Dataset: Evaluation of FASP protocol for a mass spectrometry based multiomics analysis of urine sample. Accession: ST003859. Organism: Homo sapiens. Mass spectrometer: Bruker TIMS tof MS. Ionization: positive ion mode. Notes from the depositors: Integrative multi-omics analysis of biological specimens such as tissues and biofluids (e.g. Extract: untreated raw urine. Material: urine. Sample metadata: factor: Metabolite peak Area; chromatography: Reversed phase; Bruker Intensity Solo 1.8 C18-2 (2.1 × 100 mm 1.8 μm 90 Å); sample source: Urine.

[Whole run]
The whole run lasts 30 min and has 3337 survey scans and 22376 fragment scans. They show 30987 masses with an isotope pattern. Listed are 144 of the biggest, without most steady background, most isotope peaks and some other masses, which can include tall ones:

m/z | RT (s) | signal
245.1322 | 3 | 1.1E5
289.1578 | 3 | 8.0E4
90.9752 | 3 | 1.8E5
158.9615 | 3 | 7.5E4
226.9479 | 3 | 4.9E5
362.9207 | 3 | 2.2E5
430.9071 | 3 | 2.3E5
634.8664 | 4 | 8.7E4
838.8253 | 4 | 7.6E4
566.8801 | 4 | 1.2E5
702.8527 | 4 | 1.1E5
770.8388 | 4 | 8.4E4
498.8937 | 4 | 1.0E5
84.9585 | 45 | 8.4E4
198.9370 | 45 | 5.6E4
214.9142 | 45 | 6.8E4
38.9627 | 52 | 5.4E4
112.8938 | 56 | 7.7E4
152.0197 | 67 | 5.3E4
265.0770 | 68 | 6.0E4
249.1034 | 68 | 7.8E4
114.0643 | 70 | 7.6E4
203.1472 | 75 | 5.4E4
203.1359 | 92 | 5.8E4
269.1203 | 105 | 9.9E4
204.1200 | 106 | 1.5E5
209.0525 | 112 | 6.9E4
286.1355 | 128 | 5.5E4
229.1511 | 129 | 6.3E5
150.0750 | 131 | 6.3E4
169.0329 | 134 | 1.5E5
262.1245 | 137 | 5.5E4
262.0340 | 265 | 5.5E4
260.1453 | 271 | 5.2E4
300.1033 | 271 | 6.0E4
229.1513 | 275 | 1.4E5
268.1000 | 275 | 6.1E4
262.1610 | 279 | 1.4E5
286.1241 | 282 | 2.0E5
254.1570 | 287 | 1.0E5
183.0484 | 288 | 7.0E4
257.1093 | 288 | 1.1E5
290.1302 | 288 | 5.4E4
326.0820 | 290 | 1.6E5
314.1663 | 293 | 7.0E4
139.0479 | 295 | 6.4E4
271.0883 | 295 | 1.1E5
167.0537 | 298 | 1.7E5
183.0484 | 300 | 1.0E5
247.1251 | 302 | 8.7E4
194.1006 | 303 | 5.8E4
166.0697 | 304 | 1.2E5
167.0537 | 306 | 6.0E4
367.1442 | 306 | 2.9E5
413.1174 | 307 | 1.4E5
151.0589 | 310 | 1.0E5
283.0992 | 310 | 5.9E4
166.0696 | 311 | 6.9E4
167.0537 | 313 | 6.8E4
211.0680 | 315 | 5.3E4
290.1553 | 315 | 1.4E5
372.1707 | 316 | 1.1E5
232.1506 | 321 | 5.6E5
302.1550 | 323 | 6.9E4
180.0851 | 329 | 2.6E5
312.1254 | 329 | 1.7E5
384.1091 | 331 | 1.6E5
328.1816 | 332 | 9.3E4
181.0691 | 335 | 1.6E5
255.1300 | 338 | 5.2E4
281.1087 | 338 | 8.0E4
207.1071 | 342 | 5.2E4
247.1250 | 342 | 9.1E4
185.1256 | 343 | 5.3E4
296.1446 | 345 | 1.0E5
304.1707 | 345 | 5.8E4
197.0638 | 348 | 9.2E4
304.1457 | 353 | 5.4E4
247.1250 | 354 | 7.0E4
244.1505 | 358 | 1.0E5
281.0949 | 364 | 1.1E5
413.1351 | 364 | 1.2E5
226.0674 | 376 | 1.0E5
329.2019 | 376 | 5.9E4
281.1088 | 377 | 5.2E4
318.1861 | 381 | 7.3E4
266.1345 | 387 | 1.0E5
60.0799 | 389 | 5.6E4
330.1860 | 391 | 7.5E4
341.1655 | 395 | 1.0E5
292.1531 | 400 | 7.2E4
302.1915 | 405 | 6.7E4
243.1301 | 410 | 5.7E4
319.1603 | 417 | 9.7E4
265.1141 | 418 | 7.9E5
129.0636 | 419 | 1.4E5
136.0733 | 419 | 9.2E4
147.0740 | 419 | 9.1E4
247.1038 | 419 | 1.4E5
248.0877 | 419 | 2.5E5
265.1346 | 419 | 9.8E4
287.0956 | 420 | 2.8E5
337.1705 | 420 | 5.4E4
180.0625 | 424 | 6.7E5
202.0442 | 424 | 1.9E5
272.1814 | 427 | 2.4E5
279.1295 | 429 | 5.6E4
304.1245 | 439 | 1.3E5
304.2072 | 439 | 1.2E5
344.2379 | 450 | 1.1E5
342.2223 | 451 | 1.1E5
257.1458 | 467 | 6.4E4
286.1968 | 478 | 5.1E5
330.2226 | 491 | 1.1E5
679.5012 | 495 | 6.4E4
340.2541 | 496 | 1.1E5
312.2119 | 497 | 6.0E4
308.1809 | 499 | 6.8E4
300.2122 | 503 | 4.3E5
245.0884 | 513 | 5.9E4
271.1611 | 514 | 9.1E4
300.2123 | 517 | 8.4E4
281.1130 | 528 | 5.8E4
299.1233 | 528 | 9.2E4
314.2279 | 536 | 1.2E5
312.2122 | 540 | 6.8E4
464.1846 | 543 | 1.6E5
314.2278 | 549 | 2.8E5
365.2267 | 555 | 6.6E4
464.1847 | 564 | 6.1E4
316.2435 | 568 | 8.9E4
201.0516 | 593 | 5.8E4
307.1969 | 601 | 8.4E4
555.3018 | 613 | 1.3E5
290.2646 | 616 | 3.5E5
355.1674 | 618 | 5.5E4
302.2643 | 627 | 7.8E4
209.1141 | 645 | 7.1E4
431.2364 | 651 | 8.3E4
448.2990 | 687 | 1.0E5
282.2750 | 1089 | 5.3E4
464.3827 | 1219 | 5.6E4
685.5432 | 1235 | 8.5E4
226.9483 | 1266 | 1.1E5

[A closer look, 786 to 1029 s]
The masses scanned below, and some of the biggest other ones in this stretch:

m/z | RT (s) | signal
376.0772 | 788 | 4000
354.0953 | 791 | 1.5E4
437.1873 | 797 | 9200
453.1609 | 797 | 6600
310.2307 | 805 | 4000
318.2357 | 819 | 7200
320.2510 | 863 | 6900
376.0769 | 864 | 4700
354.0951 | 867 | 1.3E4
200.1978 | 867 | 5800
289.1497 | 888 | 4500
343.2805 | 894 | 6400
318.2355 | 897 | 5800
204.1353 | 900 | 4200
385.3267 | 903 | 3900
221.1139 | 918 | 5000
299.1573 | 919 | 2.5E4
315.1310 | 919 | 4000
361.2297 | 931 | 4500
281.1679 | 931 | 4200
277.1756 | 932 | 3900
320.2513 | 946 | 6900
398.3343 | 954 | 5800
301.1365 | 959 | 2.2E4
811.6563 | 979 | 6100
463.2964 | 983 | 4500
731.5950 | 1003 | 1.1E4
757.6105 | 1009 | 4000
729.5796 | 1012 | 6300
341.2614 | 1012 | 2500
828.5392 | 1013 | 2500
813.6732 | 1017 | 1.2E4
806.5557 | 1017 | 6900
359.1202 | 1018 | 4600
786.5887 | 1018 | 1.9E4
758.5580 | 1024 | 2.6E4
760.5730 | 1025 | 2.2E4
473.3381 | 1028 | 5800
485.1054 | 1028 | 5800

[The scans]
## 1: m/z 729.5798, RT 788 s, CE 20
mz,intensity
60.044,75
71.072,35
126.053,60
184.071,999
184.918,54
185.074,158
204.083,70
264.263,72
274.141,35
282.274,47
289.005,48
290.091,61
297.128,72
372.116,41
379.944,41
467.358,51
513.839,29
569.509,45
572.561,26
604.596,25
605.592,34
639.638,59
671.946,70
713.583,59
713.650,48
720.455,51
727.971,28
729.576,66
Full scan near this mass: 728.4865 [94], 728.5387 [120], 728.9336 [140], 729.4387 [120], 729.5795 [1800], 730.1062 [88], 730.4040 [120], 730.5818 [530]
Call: Ion C41H82N2O6P+, likely [M+H]+ of C41H81N2O6P; structure open. (p = 0.75).
Assigned peaks: 60.044 C2H6NO+ | 126.053 C6H8NO2+ | 184.071 C5H15NO4P+

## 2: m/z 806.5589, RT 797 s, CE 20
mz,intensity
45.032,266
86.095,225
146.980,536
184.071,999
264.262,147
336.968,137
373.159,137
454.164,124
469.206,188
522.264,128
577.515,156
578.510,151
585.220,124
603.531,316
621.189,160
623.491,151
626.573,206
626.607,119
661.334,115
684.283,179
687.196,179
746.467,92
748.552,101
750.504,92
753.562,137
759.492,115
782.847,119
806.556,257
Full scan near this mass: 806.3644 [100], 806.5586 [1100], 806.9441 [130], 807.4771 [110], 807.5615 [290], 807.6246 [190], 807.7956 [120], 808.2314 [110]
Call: Probably PC 38:6, C46H80NO8P, as [M+H]+. A better scan would help confirm this. (p = 0.70).
Assigned peaks: 45.032 C2H5O+ | 86.095 C5H12N+ | 184.071 C5H15NO4P+ | 454.164 C21H29NO8P+ | 522.264 C27H41NO7P+ | 577.515 C37H69O4+ | 748.552 C44H79NO6P+ loss of C2H2O2 | 750.504 C42H73NO8P+ loss of C4H8 | 806.556 precursor

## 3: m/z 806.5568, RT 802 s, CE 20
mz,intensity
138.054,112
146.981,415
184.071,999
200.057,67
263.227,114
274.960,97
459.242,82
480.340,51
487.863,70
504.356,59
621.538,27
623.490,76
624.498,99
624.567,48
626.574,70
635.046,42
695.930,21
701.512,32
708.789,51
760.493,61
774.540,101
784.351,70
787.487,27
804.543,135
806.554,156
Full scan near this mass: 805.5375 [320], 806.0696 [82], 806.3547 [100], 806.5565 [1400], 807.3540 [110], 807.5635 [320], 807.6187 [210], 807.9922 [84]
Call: Ion C46H81NO8P+, likely [M+H]+ of C46H80NO8P; structure open. (p = 0.75). Likely class: Glycerophospholipids.
Assigned peaks: 138.054 C7H8NO2+ | 184.071 C5H15NO4P+ | 200.057 C8H10NO5+ | 774.540 C45H77NO7P+ loss of CH4O

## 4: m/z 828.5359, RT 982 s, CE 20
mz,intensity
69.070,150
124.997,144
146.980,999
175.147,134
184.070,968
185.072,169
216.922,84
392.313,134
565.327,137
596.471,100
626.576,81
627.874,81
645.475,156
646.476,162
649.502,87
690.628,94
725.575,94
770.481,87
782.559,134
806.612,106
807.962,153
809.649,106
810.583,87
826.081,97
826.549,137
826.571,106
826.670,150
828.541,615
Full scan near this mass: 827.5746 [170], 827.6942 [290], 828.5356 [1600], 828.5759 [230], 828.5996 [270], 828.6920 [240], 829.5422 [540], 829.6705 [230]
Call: This mass peaks at the same time as that of scan 2, and together they fit one molecule, C46H80NO8P, as [M+H]+ there and [M+Na]+ here. From this scan alone: Tentative composition C44H79NO11P+. (p = 0.58) The spectrum may be mixed.
Chance of each structure for C44H78NO11P [M+H]+: CCCCCC=CCC1C(=CC2OC2CCCC(=O)OC(COC(=O)CCCCCCCCCCCCCCC)COP(=O)([O-])OCC[N+](C)(C)C)C(=O)CC1O (38%) | none of these (62%)
Assigned peaks: 69.070 C5H9+ | 175.147 C13H19+ | 184.070 C5H15NO4P+ | 392.313 C24H42NO3+ | 565.327 C31H50O7P+ | 828.541 precursor

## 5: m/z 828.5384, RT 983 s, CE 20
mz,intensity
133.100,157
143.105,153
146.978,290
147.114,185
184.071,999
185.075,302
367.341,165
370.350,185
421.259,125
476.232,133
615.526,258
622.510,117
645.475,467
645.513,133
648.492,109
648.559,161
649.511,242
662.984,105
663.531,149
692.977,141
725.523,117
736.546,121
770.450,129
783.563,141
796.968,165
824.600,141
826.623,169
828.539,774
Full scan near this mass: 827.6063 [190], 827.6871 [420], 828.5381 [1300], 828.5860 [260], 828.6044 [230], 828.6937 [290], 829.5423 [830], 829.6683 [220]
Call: This mass peaks at the same time as that of scan 2, and together they fit one molecule, C46H80NO8P, as [M+H]+ there and [M+Na]+ here. Without that clue: Probably PC 40:9, C48H78NO8P, as [M+H]+. A better scan would help confirm this. (p = 0.79).
Assigned peaks: 133.100 C10H13+ | 143.105 C8H15O2+ | 184.071 C5H15NO4P+ | 725.523 C45H74O5P+ loss of C3H5NO3

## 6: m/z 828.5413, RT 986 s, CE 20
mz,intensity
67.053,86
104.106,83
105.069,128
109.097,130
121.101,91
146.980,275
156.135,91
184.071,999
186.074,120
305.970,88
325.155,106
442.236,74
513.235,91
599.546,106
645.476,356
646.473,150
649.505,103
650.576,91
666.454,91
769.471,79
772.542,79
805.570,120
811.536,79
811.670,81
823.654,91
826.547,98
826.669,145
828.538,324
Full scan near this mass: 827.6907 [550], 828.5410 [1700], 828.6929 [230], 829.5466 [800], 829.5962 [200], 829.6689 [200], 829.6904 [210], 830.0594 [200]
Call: This mass peaks at the same time as that of scan 2, and the two masses fit one molecule, C46H80NO8P, as [M+H]+ there and [M+Na]+ here. Without that clue: Probably PC 40:9, C48H78NO8P, as [M+H]+. A better scan would help confirm this. (p = 0.83).
Assigned peaks: 67.053 C5H7+ | 104.106 C5H14NO+ | 105.069 C8H9+ | 121.101 C9H13+ | 184.071 C5H15NO4P+ | 513.235 C29H38O6P+ | 769.471 C45H70O8P+ loss of C3H9N

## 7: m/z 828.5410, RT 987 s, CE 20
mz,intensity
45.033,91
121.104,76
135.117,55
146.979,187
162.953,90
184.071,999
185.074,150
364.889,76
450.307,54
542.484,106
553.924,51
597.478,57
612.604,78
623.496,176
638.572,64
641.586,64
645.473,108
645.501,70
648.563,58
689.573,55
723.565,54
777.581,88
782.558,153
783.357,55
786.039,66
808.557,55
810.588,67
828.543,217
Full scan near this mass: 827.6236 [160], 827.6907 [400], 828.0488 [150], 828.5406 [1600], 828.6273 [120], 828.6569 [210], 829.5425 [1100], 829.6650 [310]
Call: This mass peaks at the same time as that of scan 2, and together they fit one molecule, C46H80NO8P, as [M+H]+ there and [M+Na]+ here. Without that clue: Probably PC 40:9, C48H78NO8P, as [M+H]+. A better scan would help confirm this. (p = 0.83).
Assigned peaks: 45.033 C2H5O+ | 135.117 C10H15+ | 184.071 C5H15NO4P+ | 828.543 precursor

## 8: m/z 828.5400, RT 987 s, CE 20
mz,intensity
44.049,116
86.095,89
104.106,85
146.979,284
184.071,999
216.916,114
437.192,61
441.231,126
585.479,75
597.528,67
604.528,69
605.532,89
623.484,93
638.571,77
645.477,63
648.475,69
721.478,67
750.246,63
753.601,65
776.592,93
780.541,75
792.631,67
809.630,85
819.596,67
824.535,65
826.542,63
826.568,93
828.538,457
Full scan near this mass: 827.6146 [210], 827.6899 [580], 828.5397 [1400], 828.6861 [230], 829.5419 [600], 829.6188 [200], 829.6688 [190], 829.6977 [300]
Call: This mass peaks at the same time as that of scan 2, and the two masses fit one molecule, C46H80NO8P, as [M+H]+ there and [M+Na]+ here. Without that clue: Probably PC 40:9, C48H78NO8P, as [M+H]+. A better scan would help confirm this. (p = 0.79).
Assigned peaks: 44.049 C2H6N+ | 86.095 C5H12N+ | 104.106 C5H14NO+ | 184.071 C5H15NO4P+ | 604.528 C38H70NO4+ | 721.478 C41H70O8P+ loss of C7H9N

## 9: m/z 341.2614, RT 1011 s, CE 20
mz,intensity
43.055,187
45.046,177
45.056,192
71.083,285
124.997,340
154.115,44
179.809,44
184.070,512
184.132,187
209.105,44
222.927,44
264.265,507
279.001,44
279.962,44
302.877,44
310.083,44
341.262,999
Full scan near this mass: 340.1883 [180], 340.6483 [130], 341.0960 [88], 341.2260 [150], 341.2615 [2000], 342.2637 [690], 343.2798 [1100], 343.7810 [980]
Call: Fragments with one fitting formula: 71.083 C5H11+, 43.055 C3H7+. Formula: undetermined. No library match.

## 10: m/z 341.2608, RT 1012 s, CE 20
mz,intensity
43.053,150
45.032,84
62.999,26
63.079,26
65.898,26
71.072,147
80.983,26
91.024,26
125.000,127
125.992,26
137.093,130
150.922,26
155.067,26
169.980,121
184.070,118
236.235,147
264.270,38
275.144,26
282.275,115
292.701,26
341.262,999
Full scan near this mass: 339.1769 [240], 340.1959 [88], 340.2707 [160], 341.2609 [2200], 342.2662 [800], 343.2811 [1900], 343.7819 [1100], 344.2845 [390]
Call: Fragments with one fitting formula: 45.032 C2H5O+, 43.053 C3H7+. Candidate ion formulas, none certain: C19H37N2OS+ 0.27. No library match.

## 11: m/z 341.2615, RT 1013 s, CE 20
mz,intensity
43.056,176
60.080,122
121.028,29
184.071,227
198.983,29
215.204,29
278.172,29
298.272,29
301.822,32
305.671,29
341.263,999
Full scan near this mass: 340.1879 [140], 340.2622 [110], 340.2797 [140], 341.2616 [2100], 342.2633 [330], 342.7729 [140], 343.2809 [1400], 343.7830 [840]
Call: Fragments with one fitting formula: 60.080 C3H10N+, 43.056 C3H7+. Formula: undetermined. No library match.

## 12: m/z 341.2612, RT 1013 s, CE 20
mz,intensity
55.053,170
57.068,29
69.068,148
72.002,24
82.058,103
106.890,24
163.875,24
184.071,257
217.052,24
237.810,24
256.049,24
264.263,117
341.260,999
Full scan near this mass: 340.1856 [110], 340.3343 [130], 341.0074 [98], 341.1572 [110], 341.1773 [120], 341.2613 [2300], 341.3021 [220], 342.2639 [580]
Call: Fragments with one fitting formula: 69.068 C5H9+, 57.068 C4H9+, 55.053 C4H7+. Formula: undetermined. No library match.

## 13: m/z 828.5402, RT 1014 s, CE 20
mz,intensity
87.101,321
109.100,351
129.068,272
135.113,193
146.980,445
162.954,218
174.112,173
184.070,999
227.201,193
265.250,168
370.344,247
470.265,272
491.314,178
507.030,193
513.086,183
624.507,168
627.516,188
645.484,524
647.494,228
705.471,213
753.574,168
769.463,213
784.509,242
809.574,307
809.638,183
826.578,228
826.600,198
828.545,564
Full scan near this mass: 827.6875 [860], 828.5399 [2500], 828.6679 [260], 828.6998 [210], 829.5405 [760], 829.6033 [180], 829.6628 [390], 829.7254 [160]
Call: This mass peaks at the same time as that of scan 2, and together they fit one molecule, C46H80NO8P, as [M+H]+ there and [M+Na]+ here. Without that clue: Tentative composition C48H79NO8P+. A better scan would help confirm this.

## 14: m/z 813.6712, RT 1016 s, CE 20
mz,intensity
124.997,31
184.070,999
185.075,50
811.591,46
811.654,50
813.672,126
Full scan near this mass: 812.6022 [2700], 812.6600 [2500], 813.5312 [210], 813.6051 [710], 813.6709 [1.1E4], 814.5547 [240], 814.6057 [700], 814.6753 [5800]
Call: [M+H]+ of SM 42:2;O2, C47H93N2O6P. (p = 0.91).
Assigned peaks: 184.070 C5H15NO4P+ | 813.672 precursor

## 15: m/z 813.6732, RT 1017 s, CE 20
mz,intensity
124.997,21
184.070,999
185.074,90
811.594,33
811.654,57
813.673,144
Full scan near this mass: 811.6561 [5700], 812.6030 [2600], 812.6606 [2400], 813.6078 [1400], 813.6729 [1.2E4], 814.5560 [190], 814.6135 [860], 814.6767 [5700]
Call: [M+H]+ of SM 42:2;O2, C47H93N2O6P. (p = 0.91).
Assigned peaks: 184.070 C5H15NO4P+ | 813.673 precursor

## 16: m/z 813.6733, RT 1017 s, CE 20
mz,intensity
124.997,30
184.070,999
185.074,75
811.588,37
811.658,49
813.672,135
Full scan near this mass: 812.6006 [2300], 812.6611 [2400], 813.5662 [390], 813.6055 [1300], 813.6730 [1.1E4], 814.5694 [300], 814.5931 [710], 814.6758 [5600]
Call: [M+H]+ of SM 42:2;O2, C47H93N2O6P. (p = 0.91).
Assigned peaks: 184.070 C5H15NO4P+ | 813.672 precursor

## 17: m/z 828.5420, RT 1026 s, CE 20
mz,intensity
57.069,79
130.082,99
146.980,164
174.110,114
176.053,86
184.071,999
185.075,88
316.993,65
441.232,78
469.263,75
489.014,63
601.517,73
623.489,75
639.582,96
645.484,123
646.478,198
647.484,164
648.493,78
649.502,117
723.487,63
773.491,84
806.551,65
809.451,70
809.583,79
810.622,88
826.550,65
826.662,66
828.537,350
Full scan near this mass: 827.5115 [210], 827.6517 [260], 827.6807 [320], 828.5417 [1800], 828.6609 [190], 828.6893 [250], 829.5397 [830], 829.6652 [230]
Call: This mass peaks at the same time as that of scan 2, and the two masses fit one molecule, C46H80NO8P, as [M+H]+ there and [M+Na]+ here. The ion is then C46H80NNaO8P+.
Assigned peaks: 57.069 C4H9+ | 146.980 C2H5NaO4P+ | 174.110 C8H16NO3+ | 469.263 C23H43NaO6P+ | 828.537 precursor

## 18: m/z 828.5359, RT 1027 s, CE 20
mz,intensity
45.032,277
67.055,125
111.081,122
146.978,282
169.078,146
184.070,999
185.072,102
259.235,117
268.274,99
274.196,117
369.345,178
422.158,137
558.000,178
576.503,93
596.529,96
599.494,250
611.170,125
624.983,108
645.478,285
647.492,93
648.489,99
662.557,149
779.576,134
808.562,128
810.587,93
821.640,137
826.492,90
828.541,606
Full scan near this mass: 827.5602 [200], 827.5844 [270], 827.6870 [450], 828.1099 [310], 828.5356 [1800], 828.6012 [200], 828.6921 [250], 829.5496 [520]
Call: This mass peaks at the same time as that of scan 2, and the two masses fit one molecule, C46H80NO8P, as [M+H]+ there and [M+Na]+ here. So this ion is probably C46H80NNaO8P+.
Assigned peaks: 45.032 C2H5O+ | 67.055 C5H7+ | 111.081 C7H11O+ | 828.541 precursor

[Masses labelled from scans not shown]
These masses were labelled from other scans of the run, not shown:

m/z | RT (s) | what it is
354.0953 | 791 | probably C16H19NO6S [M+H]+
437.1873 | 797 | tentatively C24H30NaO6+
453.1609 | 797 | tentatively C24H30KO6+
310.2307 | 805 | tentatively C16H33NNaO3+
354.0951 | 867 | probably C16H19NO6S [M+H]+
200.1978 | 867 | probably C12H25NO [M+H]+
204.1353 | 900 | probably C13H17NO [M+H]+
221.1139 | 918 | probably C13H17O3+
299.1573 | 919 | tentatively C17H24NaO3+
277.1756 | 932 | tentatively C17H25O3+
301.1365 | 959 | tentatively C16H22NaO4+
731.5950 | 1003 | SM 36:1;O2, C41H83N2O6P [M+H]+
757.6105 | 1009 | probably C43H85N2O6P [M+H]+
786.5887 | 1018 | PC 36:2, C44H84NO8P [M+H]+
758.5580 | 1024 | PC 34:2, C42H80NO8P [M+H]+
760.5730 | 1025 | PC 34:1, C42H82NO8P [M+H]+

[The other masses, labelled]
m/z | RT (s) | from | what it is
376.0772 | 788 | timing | probably [M+Na]+ of the molecule that gives 354.0953 (C16H19NO6S)
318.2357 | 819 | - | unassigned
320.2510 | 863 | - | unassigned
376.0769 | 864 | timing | probably [M+Na]+ of the molecule that gives 354.0951 (C16H19NO6S)
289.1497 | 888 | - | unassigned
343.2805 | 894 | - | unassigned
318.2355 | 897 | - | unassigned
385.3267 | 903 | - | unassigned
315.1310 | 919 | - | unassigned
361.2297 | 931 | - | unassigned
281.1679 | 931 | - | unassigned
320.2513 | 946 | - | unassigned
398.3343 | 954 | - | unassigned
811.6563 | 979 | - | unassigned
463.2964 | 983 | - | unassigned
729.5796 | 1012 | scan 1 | probably C41H81N2O6P [M+H]+
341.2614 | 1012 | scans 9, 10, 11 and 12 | unassigned
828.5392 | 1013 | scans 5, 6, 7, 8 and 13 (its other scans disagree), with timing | likely PC 40:9, C48H78NO8P [M+H]+, though it may just be [M+Na]+ of the molecule that gives 806.5557 (likely PC 38:6)
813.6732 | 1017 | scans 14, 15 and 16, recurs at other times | SM 42:2;O2, C47H93N2O6P [M+H]+ (perhaps background, or a peak's tail)
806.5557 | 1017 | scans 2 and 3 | likely PC 38:6, C46H80NO8P [M+H]+
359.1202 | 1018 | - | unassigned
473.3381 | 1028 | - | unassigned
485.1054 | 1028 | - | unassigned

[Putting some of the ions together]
- At 791 s, 2 masses probably come from one molecule, C16H19NO6S: 354.0953 [M+H]+ and 376.0772 [M+Na]+.
- At 867 s, 2 masses probably come from one molecule, C16H19NO6S: 354.0951 [M+H]+ and 376.0769 [M+Na]+.